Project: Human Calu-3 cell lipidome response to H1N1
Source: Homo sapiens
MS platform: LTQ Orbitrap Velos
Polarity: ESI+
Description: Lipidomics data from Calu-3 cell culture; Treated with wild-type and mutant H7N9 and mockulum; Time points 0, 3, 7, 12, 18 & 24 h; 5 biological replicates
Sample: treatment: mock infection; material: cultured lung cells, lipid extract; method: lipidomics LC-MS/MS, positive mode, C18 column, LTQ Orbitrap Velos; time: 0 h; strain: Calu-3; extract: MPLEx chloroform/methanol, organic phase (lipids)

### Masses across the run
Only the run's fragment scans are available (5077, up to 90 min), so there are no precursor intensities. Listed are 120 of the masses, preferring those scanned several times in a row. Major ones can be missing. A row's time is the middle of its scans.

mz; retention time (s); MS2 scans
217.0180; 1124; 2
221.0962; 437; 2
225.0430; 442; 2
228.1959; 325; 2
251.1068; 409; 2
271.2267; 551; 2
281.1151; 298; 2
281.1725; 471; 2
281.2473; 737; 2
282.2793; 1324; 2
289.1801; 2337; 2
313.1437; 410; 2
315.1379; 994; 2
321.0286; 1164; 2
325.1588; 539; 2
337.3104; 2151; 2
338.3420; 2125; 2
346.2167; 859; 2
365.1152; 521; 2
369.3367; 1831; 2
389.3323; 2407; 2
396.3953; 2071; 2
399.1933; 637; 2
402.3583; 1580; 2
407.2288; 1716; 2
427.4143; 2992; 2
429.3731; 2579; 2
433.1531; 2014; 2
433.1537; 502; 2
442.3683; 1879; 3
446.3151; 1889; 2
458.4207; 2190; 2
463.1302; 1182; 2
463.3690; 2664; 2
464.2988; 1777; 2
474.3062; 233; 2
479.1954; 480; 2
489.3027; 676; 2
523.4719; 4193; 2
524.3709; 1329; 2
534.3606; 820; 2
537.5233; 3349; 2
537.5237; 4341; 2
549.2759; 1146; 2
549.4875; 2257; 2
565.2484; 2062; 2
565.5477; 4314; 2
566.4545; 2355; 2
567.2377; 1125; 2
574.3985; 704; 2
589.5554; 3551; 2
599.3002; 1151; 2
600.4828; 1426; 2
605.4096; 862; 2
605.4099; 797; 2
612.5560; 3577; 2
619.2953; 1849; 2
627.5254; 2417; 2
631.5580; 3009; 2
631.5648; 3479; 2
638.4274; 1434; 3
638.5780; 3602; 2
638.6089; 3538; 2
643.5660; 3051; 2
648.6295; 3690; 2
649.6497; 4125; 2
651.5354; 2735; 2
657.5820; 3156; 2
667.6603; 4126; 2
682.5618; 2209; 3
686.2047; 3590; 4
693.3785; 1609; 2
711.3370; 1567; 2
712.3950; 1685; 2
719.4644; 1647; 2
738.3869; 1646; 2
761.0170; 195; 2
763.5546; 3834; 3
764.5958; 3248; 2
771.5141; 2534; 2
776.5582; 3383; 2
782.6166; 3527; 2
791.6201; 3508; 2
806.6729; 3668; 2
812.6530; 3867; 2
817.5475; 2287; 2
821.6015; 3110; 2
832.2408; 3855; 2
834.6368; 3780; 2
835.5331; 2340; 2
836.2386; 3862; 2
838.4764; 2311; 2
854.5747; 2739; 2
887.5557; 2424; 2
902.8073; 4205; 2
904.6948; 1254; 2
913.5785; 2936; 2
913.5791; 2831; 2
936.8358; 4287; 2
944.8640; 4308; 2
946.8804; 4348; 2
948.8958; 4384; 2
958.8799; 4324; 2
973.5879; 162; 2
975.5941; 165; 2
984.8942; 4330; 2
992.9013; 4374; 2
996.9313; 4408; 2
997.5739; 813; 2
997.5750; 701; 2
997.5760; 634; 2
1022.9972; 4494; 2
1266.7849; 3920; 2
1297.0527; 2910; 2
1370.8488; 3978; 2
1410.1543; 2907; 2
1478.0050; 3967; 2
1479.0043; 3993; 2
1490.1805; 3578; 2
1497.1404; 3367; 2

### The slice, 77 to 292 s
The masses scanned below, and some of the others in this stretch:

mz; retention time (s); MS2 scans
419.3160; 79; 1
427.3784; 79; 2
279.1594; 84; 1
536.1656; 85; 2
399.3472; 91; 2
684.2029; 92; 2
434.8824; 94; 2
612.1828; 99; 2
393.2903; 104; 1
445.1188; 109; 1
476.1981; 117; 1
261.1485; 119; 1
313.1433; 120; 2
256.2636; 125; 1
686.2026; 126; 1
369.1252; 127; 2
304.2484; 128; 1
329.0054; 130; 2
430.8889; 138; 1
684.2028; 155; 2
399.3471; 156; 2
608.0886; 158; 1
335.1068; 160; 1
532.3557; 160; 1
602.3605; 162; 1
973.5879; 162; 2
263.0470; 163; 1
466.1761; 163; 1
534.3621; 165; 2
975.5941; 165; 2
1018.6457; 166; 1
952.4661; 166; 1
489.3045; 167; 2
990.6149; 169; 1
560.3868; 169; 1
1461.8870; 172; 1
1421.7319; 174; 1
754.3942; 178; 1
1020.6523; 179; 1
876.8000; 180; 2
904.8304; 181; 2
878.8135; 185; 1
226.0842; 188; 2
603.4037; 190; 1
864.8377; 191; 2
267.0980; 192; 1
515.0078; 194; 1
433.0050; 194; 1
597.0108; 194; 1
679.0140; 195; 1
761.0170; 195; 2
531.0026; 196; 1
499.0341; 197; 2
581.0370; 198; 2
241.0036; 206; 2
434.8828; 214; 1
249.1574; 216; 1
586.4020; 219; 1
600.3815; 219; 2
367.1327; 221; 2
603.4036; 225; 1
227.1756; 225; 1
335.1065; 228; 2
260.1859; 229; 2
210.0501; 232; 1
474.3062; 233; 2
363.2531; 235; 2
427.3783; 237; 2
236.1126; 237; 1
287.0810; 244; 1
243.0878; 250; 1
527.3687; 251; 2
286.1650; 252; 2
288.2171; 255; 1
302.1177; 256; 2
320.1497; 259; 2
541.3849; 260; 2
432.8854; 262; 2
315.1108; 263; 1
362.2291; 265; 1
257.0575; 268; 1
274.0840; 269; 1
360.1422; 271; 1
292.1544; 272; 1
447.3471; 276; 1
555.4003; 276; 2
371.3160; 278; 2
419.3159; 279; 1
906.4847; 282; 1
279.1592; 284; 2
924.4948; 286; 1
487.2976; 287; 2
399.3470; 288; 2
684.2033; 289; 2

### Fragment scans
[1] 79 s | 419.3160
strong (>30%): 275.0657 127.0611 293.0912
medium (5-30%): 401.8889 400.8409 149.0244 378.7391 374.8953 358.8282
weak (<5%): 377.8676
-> Tentative composition C26H43O4+. A better scan would help confirm this. Much of the strong signal is not assigned to this ion.

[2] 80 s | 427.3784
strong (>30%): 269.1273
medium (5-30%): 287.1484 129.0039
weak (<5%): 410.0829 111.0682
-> Composition C26H51O4+; not identified further. A better scan would help confirm this. Much of the strong signal is not assigned to this ion.

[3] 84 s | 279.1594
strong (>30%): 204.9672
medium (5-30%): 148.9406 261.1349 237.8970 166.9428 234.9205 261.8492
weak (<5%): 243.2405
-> Composition C16H23O4+; not identified further. A better scan would help confirm this. Much of the strong signal is not assigned to this ion.

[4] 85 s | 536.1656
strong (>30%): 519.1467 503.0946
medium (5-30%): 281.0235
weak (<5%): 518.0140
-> Likely siloxane background ion. A better scan would help confirm this.

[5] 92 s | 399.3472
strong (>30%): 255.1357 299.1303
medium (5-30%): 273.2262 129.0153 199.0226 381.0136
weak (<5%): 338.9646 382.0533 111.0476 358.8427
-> Composition C24H47O4+; not identified further. A better scan would help confirm this. Much of the strong signal is not assigned to this ion.

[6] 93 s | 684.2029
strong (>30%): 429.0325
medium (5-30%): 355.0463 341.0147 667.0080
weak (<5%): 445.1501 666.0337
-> Likely siloxane background ion. A better scan would help confirm this.

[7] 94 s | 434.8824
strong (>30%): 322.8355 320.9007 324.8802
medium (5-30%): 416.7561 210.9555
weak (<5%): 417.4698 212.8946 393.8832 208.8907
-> Likely inorganic or metal-containing ion.

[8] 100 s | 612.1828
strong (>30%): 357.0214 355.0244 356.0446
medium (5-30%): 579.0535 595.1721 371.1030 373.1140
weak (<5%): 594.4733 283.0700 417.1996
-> Likely siloxane background ion. A better scan would help confirm this.

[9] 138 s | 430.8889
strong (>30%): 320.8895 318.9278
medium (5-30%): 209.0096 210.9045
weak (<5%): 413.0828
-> Likely inorganic or metal-containing ion.

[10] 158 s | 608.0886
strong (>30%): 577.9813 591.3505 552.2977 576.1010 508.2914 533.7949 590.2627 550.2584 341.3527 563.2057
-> Tentative composition C17H28N3O17P2+. A better scan would help confirm this.

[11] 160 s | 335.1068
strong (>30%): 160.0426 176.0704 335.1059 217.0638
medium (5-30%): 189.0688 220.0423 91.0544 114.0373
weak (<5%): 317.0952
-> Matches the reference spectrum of Penicillin G. Formula C16H18N2O4S, ion [M+H]+, structure CC1(C)SC2C(NC(=O)Cc3ccccc3)C(=O)N2C1C(=O)O.
Peaks:
  335.1059 = C16H19N2O4S+ precursor
  317.0952 = C16H17N2O3S+
  220.0423 = C11H10NO2S+
  217.0638 = C8H13N2O3S+ (*NC1C(=O)N2C1SC(C)(C)C2C(=O)O)
  176.0704 = C10H10NO2+
  160.0426 = C6H10NO2S+
  114.0373 = C5H8NS+
  91.0544 = C7H7+ benzyl/tropylium

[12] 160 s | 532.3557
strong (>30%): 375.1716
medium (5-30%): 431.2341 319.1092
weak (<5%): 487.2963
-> Ranked ion formulas (unconfirmed): C31H51NO4P+ 0.77. Top candidate: [M+H]+ of C31H50NO4P. Assuming C31H51NO4P+: fragment formulas: 431.2341 C25H36O4P+, 375.1716 C21H28O4P+, 319.1092 C17H20O4P+. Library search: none.

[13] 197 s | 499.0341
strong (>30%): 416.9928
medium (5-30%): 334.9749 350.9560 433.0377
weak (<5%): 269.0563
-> Ranked ion formulas (unconfirmed): C18H20NaO11S2+ 0.16. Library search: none.

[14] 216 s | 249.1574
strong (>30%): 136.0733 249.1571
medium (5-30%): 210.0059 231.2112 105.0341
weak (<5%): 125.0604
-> Composition C12H22N2NaO2+; not identified further.
Peaks:
  249.1571 = C12H22N2NaO2+ precursor
  136.0733 = C6H11NNaO+
  125.0604 = C7H9O2+
  105.0341 = C7H5O+

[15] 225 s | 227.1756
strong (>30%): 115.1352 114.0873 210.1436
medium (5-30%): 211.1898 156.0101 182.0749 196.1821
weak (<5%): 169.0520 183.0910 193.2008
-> Tentative composition C12H23N2O2+. Much of the strong signal is not assigned to this ion.

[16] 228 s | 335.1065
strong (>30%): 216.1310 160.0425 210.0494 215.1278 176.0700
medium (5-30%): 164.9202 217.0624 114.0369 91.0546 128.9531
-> Composition C16H19N2O4S+; not identified further. Class: Peptidomimetics.
Peaks:
  210.0494 = C14H10S+•
  176.0700 = C10H10NO2+
  160.0425 = C6H10NO2S+
  114.0369 = C5H8NS+
  91.0546 = C7H7+

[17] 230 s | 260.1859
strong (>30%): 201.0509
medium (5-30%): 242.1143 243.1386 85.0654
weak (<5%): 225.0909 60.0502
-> Composition C13H26NO4+; not identified further. A better scan would help confirm this. Much of the strong signal is not assigned to this ion.

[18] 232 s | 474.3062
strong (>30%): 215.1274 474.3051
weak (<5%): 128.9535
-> Tentative composition C24H44NO8+.
Peaks:
  474.3051 = C24H44NO8+ precursor
  215.1274 = C11H19O4+

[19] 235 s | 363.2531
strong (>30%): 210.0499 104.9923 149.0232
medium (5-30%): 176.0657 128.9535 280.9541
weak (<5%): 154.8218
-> Tentative composition C22H35O4+. Much of the strong signal is not assigned to this ion.

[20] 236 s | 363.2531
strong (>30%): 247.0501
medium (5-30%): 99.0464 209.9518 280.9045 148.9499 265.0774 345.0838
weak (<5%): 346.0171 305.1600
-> Tentative composition C22H35O4+. A better scan would help confirm this. Much of the strong signal is not assigned to this ion.

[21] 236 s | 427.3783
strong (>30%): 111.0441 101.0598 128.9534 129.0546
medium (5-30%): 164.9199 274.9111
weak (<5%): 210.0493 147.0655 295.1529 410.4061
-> Likely formula C26H50O4 ([M+H]+, ion C26H51O4+). Class: Fatty Acyls.
Peaks:
  147.0655 = C6H11O4+
  129.0546 = C6H9O3+
  111.0441 = C6H7O2+
  101.0598 = C5H9O2+
Ranked candidates for C26H50O4 [M+H]+:
  0.21 bis(8-methylnonyl) hexanedioate, CC(C)CCCCCCCOC(=O)CCCCC(=O)OCCCCCCCC(C)C
  0.08 didecyl hexanedioate, CCCCCCCCCCOC(=O)CCCCC(=O)OCCCCCCCCCC
  0.03 bis(5-methyl-2-propan-2-ylhexyl) hexanedioate, CC(C)CCC(COC(=O)CCCCC(=O)OCC(CCC(C)C)C(C)C)C(C)C
  0.68 something else

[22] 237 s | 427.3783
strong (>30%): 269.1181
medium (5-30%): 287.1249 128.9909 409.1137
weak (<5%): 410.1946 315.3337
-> Composition C26H51O4+; not identified further. A better scan would help confirm this. Much of the strong signal is not assigned to this ion.

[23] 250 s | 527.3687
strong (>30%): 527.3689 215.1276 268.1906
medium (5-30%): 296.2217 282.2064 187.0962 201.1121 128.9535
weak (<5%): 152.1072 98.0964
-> Ranked ion formulas (unconfirmed): C28H51N2O7+ 0.60. Assuming C28H51N2O7+: assigned ions: 296.2217 C17H30NO3+, 282.2064 C16H28NO3+, 268.1906 C15H26NO3+, 215.1276 C11H19O4+, 201.1121 C10H17O4+, 187.0962 C9H15O4+, 152.1072 C9H14NO+, 98.0964 C6H12N+. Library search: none.

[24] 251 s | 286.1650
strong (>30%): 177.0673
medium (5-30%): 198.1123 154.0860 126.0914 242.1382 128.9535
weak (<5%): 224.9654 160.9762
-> Small ions: 154.0860 C8H12NO2+, 126.0914 C7H12NO+. Formula: undetermined. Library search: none.

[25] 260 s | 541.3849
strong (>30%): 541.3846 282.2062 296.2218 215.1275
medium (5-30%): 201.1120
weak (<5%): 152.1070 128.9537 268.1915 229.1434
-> Ranked ion formulas (unconfirmed): C29H53N2O7+ 0.73. Assuming C29H53N2O7+: fragment formulas: 296.2218 C17H30NO3+, 282.2062 C16H28NO3+, 268.1915 C15H26NO3+, 215.1275 C11H19O4+, 201.1120 C10H17O4+, 152.1070 C9H14NO+. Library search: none.

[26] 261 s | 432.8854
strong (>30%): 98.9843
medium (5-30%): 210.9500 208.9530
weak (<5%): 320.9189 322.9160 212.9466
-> Likely inorganic or metal-containing ion.

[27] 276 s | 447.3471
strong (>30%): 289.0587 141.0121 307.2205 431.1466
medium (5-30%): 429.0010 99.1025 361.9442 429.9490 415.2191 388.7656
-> Tentative composition C28H47O4+. Much of the strong signal is not assigned to this ion.

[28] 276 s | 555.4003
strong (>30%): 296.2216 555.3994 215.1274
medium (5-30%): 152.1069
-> Ranked ion formulas (unconfirmed): C30H55N2O7+ 0.70. Assuming C30H55N2O7+: fragment formulas: 296.2216 C17H30NO3+, 215.1274 C11H19O4+, 152.1069 C9H14NO+. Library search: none.

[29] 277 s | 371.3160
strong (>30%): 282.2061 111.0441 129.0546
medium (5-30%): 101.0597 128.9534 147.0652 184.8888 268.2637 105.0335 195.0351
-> Tentative composition C22H43O4+.
Peaks:
  147.0652 = C6H11O4+
  129.0546 = C6H9O3+
  111.0441 = C6H7O2+
  105.0335 = C7H5O+
  101.0597 = C5H9O2+

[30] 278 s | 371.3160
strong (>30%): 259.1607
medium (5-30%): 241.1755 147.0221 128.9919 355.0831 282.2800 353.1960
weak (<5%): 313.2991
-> Tentative composition C22H43O4+. A better scan would help confirm this. Much of the strong signal is not assigned to this ion.

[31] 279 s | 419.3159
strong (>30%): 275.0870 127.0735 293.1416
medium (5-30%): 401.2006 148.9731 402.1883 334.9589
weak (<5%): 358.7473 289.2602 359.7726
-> Tentative composition C26H43O4+. A better scan would help confirm this. Much of the strong signal is not assigned to this ion.

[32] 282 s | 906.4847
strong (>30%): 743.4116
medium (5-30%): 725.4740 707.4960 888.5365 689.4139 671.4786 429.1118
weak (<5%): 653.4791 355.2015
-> Tentative composition C47H72NO16+.

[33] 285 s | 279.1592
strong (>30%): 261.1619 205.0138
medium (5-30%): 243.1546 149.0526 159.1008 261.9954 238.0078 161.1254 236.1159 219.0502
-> Composition C16H23O4+; not identified further. A better scan would help confirm this. Much of the strong signal is not assigned to this ion.

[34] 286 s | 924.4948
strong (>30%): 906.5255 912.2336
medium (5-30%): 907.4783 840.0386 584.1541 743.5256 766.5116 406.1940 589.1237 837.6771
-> Tentative composition C47H74NO17+. A better scan would help confirm this. Much of the strong signal is not assigned to this ion.

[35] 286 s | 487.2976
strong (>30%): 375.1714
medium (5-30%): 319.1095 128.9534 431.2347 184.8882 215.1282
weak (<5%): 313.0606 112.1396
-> Likely formula C29H43O4P ([M+H]+, ion C29H44O4P+).
Peaks:
  431.2347 = C25H36O4P+
  375.1714 = C21H28O4P+
  319.1095 = C17H20O4P+
Ranked candidates for C29H43O4P [M+H]+:
  0.32 CC(C)(C)c1cc2c(c(C(C)(C)C)c1)OP(=O)(O)Oc1c(cc(C(C)(C)C)cc1C(C)(C)C)C2
  0.04 CC(C)(C)c1ccc2c(C(C)(C)C)c1Cc1c(C(C)(C)C)ccc(c1C(C)(C)C)OP(=O)(O)O2
  0.04 COP1(=O)Oc2c(cc(C(C)(C)C)cc2C(C)(C)C)-c2cc(C(C)(C)C)cc(C(C)(C)C)c2O1
  0.04 CC(C)(C)c1cc2c(c(C(C)(C)C)c1)Cc1c(cc(C(C)(C)C)cc1C(C)(C)C)OP(=O)(O)O2
  0.56 something else

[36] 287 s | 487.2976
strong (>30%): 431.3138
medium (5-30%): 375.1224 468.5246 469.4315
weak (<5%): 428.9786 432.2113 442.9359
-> Composition C29H44O4P+; not identified further. A better scan would help confirm this.

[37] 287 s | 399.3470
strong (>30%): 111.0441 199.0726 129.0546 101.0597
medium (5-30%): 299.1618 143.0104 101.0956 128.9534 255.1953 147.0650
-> Likely formula C24H46O4 ([M+H]+, ion C24H47O4+). Class: Fatty Acyls.
Peaks:
  255.1953 = C15H27O3+
  147.0650 = C6H11O4+
  129.0546 = C6H9O3+
  111.0441 = C6H7O2+
  101.0956 = C6H13O+
  101.0597 = C5H9O2+
Ranked candidates for C24H46O4 [M+H]+:
  0.13 bis(7-methyloctyl) hexanedioate, CC(C)CCCCCCOC(=O)CCCCC(=O)OCCCCCCC(C)C
  0.05 bis(3,5,5-trimethylhexyl) hexanedioate, CC(CCOC(=O)CCCCC(=O)OCCC(C)CC(C)(C)C)CC(C)(C)C
  0.04 dinonyl hexanedioate, CCCCCCCCCOC(=O)CCCCC(=O)OCCCCCCCCC
  0.78 something else

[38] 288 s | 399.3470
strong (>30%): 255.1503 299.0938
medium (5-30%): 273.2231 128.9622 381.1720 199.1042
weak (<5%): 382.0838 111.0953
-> Composition C24H47O4+; not identified further. A better scan would help confirm this. Much of the strong signal is not assigned to this ion.

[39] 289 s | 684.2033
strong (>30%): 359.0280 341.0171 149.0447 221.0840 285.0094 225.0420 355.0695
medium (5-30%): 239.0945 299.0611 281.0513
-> Small ions: 149.0447 C5H9O5+. Formula: undetermined. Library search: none.

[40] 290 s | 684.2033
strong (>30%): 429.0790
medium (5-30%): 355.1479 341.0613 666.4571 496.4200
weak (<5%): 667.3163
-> Likely siloxane background ion. A better scan would help confirm this.

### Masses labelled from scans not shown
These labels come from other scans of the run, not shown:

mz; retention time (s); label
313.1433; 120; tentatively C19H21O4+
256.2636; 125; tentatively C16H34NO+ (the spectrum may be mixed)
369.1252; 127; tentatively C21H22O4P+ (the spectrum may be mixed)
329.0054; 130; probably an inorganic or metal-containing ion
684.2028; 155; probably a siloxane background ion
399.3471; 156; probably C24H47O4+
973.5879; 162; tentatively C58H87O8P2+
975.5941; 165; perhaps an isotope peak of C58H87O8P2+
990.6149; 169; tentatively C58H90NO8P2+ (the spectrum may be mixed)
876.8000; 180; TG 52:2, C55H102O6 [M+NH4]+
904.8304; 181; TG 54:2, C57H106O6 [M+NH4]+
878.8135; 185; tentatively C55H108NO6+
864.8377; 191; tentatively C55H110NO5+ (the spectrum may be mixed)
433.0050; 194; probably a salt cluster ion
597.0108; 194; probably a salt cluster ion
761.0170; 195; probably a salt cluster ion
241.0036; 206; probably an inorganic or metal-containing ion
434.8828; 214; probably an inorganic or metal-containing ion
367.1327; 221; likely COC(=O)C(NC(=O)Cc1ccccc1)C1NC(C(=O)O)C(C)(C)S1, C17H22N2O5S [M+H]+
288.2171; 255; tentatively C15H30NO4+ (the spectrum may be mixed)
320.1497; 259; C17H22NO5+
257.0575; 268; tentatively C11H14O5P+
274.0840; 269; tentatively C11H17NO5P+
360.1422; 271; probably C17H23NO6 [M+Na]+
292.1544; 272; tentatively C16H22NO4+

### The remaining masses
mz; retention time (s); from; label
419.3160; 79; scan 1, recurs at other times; tentatively C26H43O4+ (the spectrum may be mixed) (perhaps background, or a peak's tail)
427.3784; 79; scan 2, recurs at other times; probably C26H51O4+ (the spectrum may be mixed) (perhaps background, or a peak's tail)
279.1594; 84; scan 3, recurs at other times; probably C16H23O4+ (the spectrum may be mixed) (perhaps background, or a peak's tail)
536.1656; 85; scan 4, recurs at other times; probably a siloxane background ion (perhaps background, or a peak's tail)
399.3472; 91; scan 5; probably C24H47O4+ (the spectrum may be mixed)
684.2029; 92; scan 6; probably a siloxane background ion
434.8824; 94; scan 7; probably an inorganic or metal-containing ion
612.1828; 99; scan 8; probably a siloxane background ion
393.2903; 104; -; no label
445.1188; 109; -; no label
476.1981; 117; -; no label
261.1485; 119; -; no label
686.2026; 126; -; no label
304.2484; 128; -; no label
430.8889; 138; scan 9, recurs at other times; probably an inorganic or metal-containing ion (perhaps background, or a peak's tail)
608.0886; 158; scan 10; tentatively C17H28N3O17P2+
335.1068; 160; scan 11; putatively Penicillin G, C16H18N2O4S [M+H]+
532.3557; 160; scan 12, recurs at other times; no label (perhaps background, or a peak's tail)
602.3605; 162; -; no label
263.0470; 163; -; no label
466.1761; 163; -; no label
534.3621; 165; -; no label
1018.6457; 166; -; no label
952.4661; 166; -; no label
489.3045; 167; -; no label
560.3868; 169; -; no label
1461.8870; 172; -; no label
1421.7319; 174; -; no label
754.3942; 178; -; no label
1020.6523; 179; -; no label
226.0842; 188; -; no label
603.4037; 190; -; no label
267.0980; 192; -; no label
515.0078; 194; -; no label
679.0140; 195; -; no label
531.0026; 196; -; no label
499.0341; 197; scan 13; no label
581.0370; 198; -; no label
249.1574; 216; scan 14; C12H22N2NaO2+
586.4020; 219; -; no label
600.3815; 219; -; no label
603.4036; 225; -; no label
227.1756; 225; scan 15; tentatively C12H23N2O2+ (the spectrum may be mixed)
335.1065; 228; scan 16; C16H19N2O4S+
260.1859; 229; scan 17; probably C13H26NO4+ (the spectrum may be mixed)
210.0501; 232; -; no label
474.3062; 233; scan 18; tentatively C24H44NO8+
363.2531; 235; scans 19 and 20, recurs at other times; tentatively C22H35O4+ (the spectrum may be mixed) (perhaps background, or a peak's tail)
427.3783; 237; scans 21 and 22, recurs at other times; probably C26H50O4 [M+H]+ (perhaps background, or a peak's tail)
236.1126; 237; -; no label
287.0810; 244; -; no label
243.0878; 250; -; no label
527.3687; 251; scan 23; no label
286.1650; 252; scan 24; no label
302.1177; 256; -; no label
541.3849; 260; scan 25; no label
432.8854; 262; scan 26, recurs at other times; probably an inorganic or metal-containing ion (perhaps background, or a peak's tail)
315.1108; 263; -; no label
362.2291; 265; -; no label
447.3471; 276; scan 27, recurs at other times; tentatively C28H47O4+ (the spectrum may be mixed) (perhaps background, or a peak's tail)
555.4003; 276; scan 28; no label
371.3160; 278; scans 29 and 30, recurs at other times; tentatively C22H43O4+ (perhaps background, or a peak's tail)
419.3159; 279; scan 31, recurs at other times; tentatively C26H43O4+ (the spectrum may be mixed) (perhaps background, or a peak's tail)
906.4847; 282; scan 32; tentatively C47H72NO16+
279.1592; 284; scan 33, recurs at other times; probably C16H23O4+ (the spectrum may be mixed) (perhaps background, or a peak's tail)
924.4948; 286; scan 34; tentatively C47H74NO17+ (the spectrum may be mixed)
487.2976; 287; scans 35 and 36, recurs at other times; probably C29H43O4P [M+H]+ (perhaps background, or a peak's tail)
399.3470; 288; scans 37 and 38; probably C24H46O4 [M+H]+
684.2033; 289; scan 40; probably a siloxane background ion